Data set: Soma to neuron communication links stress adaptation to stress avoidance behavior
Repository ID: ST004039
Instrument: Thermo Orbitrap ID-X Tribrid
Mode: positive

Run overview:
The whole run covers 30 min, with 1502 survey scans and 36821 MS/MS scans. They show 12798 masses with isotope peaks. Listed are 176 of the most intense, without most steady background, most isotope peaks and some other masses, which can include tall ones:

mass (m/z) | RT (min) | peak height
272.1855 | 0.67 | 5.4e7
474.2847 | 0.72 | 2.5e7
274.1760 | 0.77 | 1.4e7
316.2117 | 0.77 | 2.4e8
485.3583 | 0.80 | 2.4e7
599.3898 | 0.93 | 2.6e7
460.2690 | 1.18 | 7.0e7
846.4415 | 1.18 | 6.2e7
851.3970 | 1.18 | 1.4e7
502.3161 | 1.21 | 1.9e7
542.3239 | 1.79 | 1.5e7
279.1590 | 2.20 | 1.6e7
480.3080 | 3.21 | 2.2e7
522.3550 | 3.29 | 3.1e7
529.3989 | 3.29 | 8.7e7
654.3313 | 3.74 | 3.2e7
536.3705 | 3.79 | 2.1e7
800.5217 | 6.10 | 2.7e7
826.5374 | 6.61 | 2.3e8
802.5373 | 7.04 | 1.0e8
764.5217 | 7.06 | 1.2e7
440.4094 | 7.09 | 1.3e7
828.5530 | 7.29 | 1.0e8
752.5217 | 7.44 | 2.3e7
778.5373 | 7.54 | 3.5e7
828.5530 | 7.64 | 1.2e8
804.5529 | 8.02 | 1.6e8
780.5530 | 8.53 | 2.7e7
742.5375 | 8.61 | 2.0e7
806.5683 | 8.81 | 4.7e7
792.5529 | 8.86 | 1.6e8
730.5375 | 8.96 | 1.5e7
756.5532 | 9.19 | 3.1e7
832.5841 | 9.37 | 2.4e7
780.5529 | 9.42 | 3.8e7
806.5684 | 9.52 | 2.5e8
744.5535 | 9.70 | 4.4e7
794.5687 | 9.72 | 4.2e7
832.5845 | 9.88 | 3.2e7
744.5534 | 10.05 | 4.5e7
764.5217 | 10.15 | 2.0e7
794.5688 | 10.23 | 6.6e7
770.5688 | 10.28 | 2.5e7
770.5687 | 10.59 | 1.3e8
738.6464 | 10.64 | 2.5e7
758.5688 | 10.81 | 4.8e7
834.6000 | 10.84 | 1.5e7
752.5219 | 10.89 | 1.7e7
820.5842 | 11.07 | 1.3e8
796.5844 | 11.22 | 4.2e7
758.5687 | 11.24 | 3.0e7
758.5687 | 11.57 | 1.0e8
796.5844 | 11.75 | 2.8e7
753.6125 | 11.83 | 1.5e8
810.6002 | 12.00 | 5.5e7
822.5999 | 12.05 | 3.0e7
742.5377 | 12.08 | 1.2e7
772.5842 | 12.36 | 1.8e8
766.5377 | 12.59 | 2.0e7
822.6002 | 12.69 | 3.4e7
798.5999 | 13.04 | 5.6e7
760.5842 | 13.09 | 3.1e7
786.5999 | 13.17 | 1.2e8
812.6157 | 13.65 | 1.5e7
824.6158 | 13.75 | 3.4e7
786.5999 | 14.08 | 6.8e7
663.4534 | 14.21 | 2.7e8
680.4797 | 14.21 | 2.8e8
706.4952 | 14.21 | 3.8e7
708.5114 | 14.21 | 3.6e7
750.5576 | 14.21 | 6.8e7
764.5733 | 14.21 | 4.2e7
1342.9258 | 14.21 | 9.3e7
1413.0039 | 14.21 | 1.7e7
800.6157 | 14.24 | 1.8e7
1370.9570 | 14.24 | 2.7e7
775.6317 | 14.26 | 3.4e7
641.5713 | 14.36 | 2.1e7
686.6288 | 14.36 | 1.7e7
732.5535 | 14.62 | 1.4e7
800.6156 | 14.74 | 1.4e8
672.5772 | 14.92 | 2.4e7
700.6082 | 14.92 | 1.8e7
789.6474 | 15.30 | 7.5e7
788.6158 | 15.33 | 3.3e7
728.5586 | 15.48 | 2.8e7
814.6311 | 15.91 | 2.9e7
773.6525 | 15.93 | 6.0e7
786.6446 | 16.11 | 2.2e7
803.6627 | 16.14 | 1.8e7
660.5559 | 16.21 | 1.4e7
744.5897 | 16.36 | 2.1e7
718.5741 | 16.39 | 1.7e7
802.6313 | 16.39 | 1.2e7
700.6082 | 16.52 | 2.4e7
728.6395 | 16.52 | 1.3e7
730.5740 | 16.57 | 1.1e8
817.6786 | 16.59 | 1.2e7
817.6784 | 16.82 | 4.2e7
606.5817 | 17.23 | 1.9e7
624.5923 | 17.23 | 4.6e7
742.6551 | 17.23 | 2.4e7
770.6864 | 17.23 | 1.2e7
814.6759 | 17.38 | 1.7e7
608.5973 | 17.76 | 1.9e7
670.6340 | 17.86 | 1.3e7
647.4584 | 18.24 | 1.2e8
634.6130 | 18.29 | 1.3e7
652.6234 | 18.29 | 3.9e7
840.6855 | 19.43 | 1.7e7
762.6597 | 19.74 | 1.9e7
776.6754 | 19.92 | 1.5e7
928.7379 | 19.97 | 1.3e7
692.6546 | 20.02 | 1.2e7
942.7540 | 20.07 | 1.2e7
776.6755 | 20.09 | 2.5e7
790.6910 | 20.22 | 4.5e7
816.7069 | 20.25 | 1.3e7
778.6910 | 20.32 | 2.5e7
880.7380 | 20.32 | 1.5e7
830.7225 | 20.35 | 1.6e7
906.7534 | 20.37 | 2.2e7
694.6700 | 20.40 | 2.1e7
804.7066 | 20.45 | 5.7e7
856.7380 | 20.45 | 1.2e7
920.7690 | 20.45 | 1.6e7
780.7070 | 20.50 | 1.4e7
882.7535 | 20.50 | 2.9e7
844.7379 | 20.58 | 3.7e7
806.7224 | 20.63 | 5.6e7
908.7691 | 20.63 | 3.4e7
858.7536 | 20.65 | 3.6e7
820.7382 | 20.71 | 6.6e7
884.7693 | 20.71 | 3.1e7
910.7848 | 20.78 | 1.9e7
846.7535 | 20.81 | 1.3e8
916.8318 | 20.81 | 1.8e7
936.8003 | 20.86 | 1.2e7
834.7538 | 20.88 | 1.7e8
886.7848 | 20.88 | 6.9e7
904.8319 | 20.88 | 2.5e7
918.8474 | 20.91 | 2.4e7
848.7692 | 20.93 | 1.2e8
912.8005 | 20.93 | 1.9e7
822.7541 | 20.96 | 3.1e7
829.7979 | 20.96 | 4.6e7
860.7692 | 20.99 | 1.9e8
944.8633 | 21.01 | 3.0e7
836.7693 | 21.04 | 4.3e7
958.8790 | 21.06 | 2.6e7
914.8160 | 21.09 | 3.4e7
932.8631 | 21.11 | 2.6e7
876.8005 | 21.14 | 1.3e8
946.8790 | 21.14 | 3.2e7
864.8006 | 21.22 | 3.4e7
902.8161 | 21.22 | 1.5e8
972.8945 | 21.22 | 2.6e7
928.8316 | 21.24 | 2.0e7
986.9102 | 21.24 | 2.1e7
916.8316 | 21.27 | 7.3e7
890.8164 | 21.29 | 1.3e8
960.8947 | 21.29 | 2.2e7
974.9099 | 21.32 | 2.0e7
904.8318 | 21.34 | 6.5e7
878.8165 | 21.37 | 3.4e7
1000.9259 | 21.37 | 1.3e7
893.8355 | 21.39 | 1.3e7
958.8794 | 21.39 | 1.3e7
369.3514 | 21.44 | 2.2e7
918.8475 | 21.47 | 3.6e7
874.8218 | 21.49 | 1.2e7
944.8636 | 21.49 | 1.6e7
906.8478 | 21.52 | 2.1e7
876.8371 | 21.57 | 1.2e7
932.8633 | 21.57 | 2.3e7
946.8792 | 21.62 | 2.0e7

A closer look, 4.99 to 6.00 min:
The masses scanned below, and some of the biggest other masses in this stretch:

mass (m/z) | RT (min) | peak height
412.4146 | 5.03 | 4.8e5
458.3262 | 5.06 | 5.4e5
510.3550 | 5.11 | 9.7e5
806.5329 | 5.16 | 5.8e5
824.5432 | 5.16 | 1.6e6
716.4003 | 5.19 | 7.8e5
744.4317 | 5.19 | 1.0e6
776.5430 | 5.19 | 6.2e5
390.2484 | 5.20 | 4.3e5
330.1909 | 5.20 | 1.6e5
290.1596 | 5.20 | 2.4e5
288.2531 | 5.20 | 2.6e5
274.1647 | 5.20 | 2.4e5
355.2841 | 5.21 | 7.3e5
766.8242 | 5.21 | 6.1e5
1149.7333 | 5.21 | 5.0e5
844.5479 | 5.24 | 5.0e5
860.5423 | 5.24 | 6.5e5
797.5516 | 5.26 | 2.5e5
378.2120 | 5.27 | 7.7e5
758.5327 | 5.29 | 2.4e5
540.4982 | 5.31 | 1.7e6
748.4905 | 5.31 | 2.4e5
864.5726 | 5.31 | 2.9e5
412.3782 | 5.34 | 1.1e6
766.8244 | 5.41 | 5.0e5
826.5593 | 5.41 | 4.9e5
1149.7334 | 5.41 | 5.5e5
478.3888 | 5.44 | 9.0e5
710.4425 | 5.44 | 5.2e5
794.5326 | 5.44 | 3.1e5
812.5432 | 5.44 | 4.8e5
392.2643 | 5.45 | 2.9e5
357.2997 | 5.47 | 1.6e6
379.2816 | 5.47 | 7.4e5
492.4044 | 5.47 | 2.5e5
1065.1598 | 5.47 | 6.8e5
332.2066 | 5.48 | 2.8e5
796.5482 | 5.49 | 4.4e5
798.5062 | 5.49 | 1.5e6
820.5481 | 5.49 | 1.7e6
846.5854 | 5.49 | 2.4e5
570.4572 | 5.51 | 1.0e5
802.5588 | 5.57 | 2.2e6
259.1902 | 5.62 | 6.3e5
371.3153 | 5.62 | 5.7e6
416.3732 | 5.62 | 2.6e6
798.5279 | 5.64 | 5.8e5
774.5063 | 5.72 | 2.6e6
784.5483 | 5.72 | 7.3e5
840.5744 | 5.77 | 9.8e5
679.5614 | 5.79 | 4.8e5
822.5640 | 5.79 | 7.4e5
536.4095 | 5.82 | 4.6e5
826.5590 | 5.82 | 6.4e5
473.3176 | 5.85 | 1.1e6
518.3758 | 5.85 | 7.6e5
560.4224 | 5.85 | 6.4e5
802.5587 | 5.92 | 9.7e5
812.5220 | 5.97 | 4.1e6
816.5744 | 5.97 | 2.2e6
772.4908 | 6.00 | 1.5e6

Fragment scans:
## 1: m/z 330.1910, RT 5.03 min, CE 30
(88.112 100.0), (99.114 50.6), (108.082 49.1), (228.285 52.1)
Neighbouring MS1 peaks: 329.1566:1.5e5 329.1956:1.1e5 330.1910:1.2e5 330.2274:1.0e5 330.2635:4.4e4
Ion formula probably C16H28NO6+. This scan alone may not settle the call. The spectrum may be mixed.

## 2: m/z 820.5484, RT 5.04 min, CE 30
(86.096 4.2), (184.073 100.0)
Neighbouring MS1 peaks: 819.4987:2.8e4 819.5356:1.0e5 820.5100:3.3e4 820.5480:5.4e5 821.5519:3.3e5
Likely the lipid PC 38:7;O (C46H78NO9P, [M+H]+). Confidence 0.89.
Annotated peaks:
86.096: C5H12N+
184.073: C5H15NO4P+

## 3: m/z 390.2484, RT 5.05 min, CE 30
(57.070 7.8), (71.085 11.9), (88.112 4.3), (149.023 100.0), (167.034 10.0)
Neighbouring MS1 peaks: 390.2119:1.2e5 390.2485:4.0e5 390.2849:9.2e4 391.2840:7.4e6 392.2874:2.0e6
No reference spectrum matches. Formula: undetermined. Low-mass fragments fit 71.085 C5H11+, 57.070 C4H9+.

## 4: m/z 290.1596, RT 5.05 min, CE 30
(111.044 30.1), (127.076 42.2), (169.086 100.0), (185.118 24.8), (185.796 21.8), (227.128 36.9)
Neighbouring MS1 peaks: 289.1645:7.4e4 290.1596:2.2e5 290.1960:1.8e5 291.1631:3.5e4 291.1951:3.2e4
Likely formula C13H20O6 ([M+NH4]+, ion C13H24NO6+). Confidence 0.92.
Annotated peaks:
111.044: C6H7O2+
127.076: C7H11O2+
169.086: C9H13O3+
185.118: C10H17O3+
227.128: C12H19O4+

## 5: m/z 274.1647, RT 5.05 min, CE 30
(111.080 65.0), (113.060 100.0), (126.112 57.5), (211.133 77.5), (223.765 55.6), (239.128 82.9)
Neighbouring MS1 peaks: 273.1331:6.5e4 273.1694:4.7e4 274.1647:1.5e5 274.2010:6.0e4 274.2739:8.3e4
Likely formula C13H20O5 ([M+NH4]+, ion C13H24NO5+). Confidence 0.91.
Annotated peaks:
111.080: C7H11O+
113.060: C6H9O2+
211.133: C12H19O3+
239.128: C13H19O4+

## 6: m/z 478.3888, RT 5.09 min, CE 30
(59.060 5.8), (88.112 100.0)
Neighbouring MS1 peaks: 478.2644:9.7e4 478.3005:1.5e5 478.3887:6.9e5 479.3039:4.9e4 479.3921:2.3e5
Ion formula C29H52NO4+; adduct and structure open. Confidence 0.92. Class: Steroids and steroid derivatives.
Annotated peaks:
88.112: C5H14N+

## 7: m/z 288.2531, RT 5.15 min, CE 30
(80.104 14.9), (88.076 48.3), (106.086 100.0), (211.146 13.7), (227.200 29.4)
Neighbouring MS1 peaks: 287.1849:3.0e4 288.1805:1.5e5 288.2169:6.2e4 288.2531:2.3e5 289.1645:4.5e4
Lauryl diethanolamide, CCCCCCCCCCCC(=O)N(CCO)CCO or a close isomer (C16H33NO3, [M+H]+). Confidence 0.98. Class: Fatty Acyls.
Structure candidates for C16H33NO3 [M+H]+, most likely first:
Lauryl diethanolamide, CCCCCCCCCCCC(=O)N(CCO)CCO (0.16)
none of these (0.84)
Annotated peaks:
88.076: C4H10NO+
106.086: C4H12NO2+
227.200: C14H27O2+

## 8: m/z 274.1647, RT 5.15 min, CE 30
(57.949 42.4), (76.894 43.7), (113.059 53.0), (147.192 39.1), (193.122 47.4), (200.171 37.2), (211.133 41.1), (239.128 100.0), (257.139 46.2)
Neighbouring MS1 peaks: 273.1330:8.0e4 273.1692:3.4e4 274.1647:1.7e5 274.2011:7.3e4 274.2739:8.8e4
Ion formula C13H24NO5+; adduct and structure open. Confidence 0.90.
Annotated peaks:
113.059: C6H9O2+
193.122: C12H17O2+
211.133: C12H19O3+
239.128: C13H19O4+

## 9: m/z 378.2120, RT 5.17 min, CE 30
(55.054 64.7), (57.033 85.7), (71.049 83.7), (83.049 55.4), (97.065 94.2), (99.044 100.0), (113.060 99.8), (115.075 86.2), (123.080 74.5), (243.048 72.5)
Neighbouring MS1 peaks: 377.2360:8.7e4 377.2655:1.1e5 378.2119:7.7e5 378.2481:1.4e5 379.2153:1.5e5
Likely formula C17H28O8 ([M+NH4]+, ion C17H32NO8+). Confidence 0.87.
Structure candidates for C17H28O8 [M+NH4]+, most likely first:
C(OCC(COCC1CO1)(COCC1CO1)COCC1CO1)C1CO1 (0.28)
CCC(=O)OCC(COC(=O)CC)(COC(=O)CC)COC(=O)CC (0.05)
none of these (0.67)
Annotated peaks:
55.054: C4H7+
57.033: C3H5O+
71.049: C4H7O+
83.049: C5H7O+
97.065: C6H9O+
99.044: C5H7O2+
113.060: C6H9O2+
115.075: C6H11O2+
123.080: C8H11O+

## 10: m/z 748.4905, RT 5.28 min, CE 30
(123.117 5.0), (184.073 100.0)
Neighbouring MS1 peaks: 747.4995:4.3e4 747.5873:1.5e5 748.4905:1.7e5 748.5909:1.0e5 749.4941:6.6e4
Likely formula C42H70NO8P ([M+H]+, ion C42H71NO8P+). Confidence 0.72. Class: Glycerophospholipids. The spectrum may be mixed.
Annotated peaks:
123.117: C9H15+
184.073: C5H15NO4P+

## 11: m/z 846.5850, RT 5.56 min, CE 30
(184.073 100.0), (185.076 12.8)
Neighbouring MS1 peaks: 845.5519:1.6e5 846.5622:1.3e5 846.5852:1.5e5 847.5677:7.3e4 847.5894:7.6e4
Ion formula probably C45H85NO11P+. This scan alone may not settle the call. Confidence 0.70.
Annotated peaks:
184.073: C5H15NO4P+

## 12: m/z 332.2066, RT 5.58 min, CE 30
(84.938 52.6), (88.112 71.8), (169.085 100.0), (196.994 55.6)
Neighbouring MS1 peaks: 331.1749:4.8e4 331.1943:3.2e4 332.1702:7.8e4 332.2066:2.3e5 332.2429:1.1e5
Ion formula probably C16H30NO6+. This scan alone may not settle the call. Confidence 0.83. The spectrum may be mixed.
Annotated peaks:
88.112: C5H14N+
169.085: C9H13O3+

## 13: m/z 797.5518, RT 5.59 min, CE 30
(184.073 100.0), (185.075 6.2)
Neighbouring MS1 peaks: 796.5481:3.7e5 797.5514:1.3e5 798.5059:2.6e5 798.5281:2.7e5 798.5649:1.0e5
Likely the lipid PC 36:5;O (C44H78NO9P, [M+H]+). The selected precursor is its M+1 isotope peak. Confidence 0.80.

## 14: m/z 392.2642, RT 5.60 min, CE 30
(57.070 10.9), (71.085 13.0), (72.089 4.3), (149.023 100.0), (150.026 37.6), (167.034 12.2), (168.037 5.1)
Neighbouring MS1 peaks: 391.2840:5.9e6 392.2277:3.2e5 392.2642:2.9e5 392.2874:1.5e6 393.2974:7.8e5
Ion formula probably C19H38NO7+. Another ion of the same compound would help confirm this. Confidence 0.80. The spectrum may be mixed.
Annotated peaks:
57.070: C4H9+
71.085: C5H11+
149.023: C8H5O3+
167.034: C8H7O4+

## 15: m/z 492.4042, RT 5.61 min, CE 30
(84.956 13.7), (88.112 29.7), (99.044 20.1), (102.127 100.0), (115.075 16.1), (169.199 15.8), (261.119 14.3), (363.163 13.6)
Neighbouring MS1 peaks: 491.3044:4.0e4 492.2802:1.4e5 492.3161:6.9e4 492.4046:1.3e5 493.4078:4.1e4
Ion formula probably C30H54NO4+. Confidence 0.61. The spectrum may be mixed.
Annotated peaks:
88.112: C5H14N+
99.044: C5H7O2+
102.127: C6H16N+
115.075: C6H11O2+

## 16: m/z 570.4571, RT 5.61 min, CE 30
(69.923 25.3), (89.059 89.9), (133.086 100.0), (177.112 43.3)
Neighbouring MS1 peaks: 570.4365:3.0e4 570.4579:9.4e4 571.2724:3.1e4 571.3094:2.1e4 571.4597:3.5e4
Likely formula C29H60O9 ([M+NH4]+, ion C29H64NO9+). Confidence 0.72.
Annotated peaks:
89.059: C4H9O2+
133.086: C6H13O3+
177.112: C8H17O4+

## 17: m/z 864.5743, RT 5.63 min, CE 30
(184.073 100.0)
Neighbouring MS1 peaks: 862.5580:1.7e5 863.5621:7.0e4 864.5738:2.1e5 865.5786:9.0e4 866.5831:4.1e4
Tentatively CCCCCC=CCC(O)C=CC=CCC=CCCCC(=O)OC(COC(=O)CCCCCCCCCCc1oc(CCC)c(C)c1C)COP(=O)([O-])OCC[N+](C)(C)C or a related isomer (C48H82NO10P, [M+H]+). Confidence 0.51. Class: Glycerophospholipids.
Annotated peaks:
184.073: C5H15NO4P+

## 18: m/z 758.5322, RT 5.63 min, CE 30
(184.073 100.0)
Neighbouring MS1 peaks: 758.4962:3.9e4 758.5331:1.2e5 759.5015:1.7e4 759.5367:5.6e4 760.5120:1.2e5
Ion formula probably C41H77NO9P+.
Annotated peaks:
184.073: C5H15NO4P+

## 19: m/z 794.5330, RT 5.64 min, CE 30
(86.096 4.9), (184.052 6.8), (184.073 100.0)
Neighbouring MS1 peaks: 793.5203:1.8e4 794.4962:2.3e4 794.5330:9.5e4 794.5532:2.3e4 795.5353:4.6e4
A weak lead: PC 36:6;O, C44H76NO9P, [M+H]+. Confidence 0.65.
Annotated peaks:
86.096: C5H12N+
184.073: C5H15NO4P+

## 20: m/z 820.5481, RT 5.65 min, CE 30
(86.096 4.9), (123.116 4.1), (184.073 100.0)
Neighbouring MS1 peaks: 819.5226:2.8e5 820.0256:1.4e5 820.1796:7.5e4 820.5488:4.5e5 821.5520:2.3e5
Likely the lipid PC 38:7;O (C46H78NO9P, [M+H]+). Confidence 0.86.
Annotated peaks:
86.096: C5H12N+
123.116: C9H15+
184.073: C5H15NO4P+

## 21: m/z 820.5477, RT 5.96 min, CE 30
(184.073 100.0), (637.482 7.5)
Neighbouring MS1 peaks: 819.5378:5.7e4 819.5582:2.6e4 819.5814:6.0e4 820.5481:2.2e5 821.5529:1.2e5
Likely the lipid PC 38:7;O (C46H78NO9P, [M+H]+). Confidence 0.88.
Annotated peaks:
184.073: C5H15NO4P+
637.482: C41H65O5+

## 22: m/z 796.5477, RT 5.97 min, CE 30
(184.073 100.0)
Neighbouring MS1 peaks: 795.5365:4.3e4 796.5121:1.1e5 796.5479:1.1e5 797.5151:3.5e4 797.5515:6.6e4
A weak lead: PC 36:5;O, C44H78NO9P, [M+H]+. Confidence 0.64.
Annotated peaks:
184.073: C5H15NO4P+

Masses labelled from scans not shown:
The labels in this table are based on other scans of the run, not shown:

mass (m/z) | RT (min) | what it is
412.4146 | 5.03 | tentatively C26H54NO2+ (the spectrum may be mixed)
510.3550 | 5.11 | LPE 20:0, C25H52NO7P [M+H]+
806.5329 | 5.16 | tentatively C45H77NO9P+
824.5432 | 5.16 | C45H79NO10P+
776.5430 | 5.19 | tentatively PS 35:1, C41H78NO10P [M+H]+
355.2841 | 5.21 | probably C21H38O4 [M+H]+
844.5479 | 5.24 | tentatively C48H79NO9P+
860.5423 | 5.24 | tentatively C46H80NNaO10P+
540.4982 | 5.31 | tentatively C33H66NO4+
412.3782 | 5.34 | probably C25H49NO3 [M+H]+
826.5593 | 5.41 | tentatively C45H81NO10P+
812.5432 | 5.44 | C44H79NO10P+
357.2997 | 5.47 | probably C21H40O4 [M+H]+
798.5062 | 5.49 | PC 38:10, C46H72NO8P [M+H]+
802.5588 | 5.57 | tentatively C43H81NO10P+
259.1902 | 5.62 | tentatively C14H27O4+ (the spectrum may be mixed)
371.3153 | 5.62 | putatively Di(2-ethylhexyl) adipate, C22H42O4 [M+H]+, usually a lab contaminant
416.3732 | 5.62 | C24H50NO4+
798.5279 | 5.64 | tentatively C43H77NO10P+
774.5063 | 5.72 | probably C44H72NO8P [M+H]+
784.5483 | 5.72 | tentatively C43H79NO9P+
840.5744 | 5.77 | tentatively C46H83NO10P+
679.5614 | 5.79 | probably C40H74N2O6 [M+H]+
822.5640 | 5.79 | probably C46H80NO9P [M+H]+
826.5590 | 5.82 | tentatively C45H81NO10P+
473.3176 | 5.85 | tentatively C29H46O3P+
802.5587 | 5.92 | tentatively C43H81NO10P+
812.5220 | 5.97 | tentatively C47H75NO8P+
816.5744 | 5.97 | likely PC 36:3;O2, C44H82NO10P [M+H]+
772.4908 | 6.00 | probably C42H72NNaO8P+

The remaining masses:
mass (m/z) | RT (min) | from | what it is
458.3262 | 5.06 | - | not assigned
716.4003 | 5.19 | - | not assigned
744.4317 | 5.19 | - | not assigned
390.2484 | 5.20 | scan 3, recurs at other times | not assigned (perhaps background, or a peak's tail)
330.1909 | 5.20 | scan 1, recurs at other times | tentatively C16H28NO6+ (the spectrum may be mixed) (perhaps background, or a peak's tail)
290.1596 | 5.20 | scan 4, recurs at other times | probably C13H20O6 [M+NH4]+ (perhaps background, or a peak's tail)
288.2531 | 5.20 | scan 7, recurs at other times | Lauryl diethanolamide or an isomer, C16H33NO3 [M+H]+, usually a lab contaminant (perhaps background, or a peak's tail)
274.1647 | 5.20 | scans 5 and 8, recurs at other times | probably C13H20O5 [M+NH4]+ (perhaps background, or a peak's tail)
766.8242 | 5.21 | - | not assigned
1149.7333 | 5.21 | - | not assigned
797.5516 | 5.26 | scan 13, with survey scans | probably an isotope peak of 796.5482
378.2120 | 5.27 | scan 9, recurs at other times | probably C17H28O8 [M+NH4]+ (perhaps background, or a peak's tail)
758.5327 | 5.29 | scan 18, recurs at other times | tentatively C41H77NO9P+ (perhaps background, or a peak's tail)
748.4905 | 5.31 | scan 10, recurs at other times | probably C42H70NO8P [M+H]+ (the spectrum may be mixed) (perhaps background, or a peak's tail)
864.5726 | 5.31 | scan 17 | tentatively CCCCCC=CCC(O)C=CC=CCC=CCCCC(=O)OC(COC(=O)CCCCCCCCCCc1oc(CCC)c(C)c1C)COP(=O)([O-])OCC[N+](C)(C)C or an isomer, C48H82NO10P [M+H]+
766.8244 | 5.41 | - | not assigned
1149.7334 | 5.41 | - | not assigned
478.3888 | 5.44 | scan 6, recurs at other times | C29H52NO4+ (perhaps background, or a peak's tail)
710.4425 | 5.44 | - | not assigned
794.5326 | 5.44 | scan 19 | tentatively PC 36:6;O, C44H76NO9P [M+H]+
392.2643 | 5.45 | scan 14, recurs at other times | tentatively C19H38NO7+ (the spectrum may be mixed) (perhaps background, or a peak's tail)
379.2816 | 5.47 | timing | probably [M+Na]+ of the molecule that gives 357.2997 (C21H40O4)
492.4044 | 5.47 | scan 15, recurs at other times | tentatively C30H54NO4+ (the spectrum may be mixed) (perhaps background, or a peak's tail)
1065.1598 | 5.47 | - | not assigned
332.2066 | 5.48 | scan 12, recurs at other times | tentatively C16H30NO6+ (the spectrum may be mixed) (perhaps background, or a peak's tail)
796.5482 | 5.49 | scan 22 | tentatively PC 36:5;O, C44H78NO9P [M+H]+
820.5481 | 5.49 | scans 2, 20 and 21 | likely PC 38:7;O, C46H78NO9P [M+H]+
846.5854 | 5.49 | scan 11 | tentatively C45H85NO11P+
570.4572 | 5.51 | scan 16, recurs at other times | probably C29H60O9 [M+NH4]+ (perhaps background, or a peak's tail)
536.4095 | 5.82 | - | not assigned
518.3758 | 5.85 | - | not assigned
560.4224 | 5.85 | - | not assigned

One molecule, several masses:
- At 5.47 min, 2 masses probably come from one molecule, C21H40O4: 357.2997 [M+H]+ and 379.2816 [M+Na]+.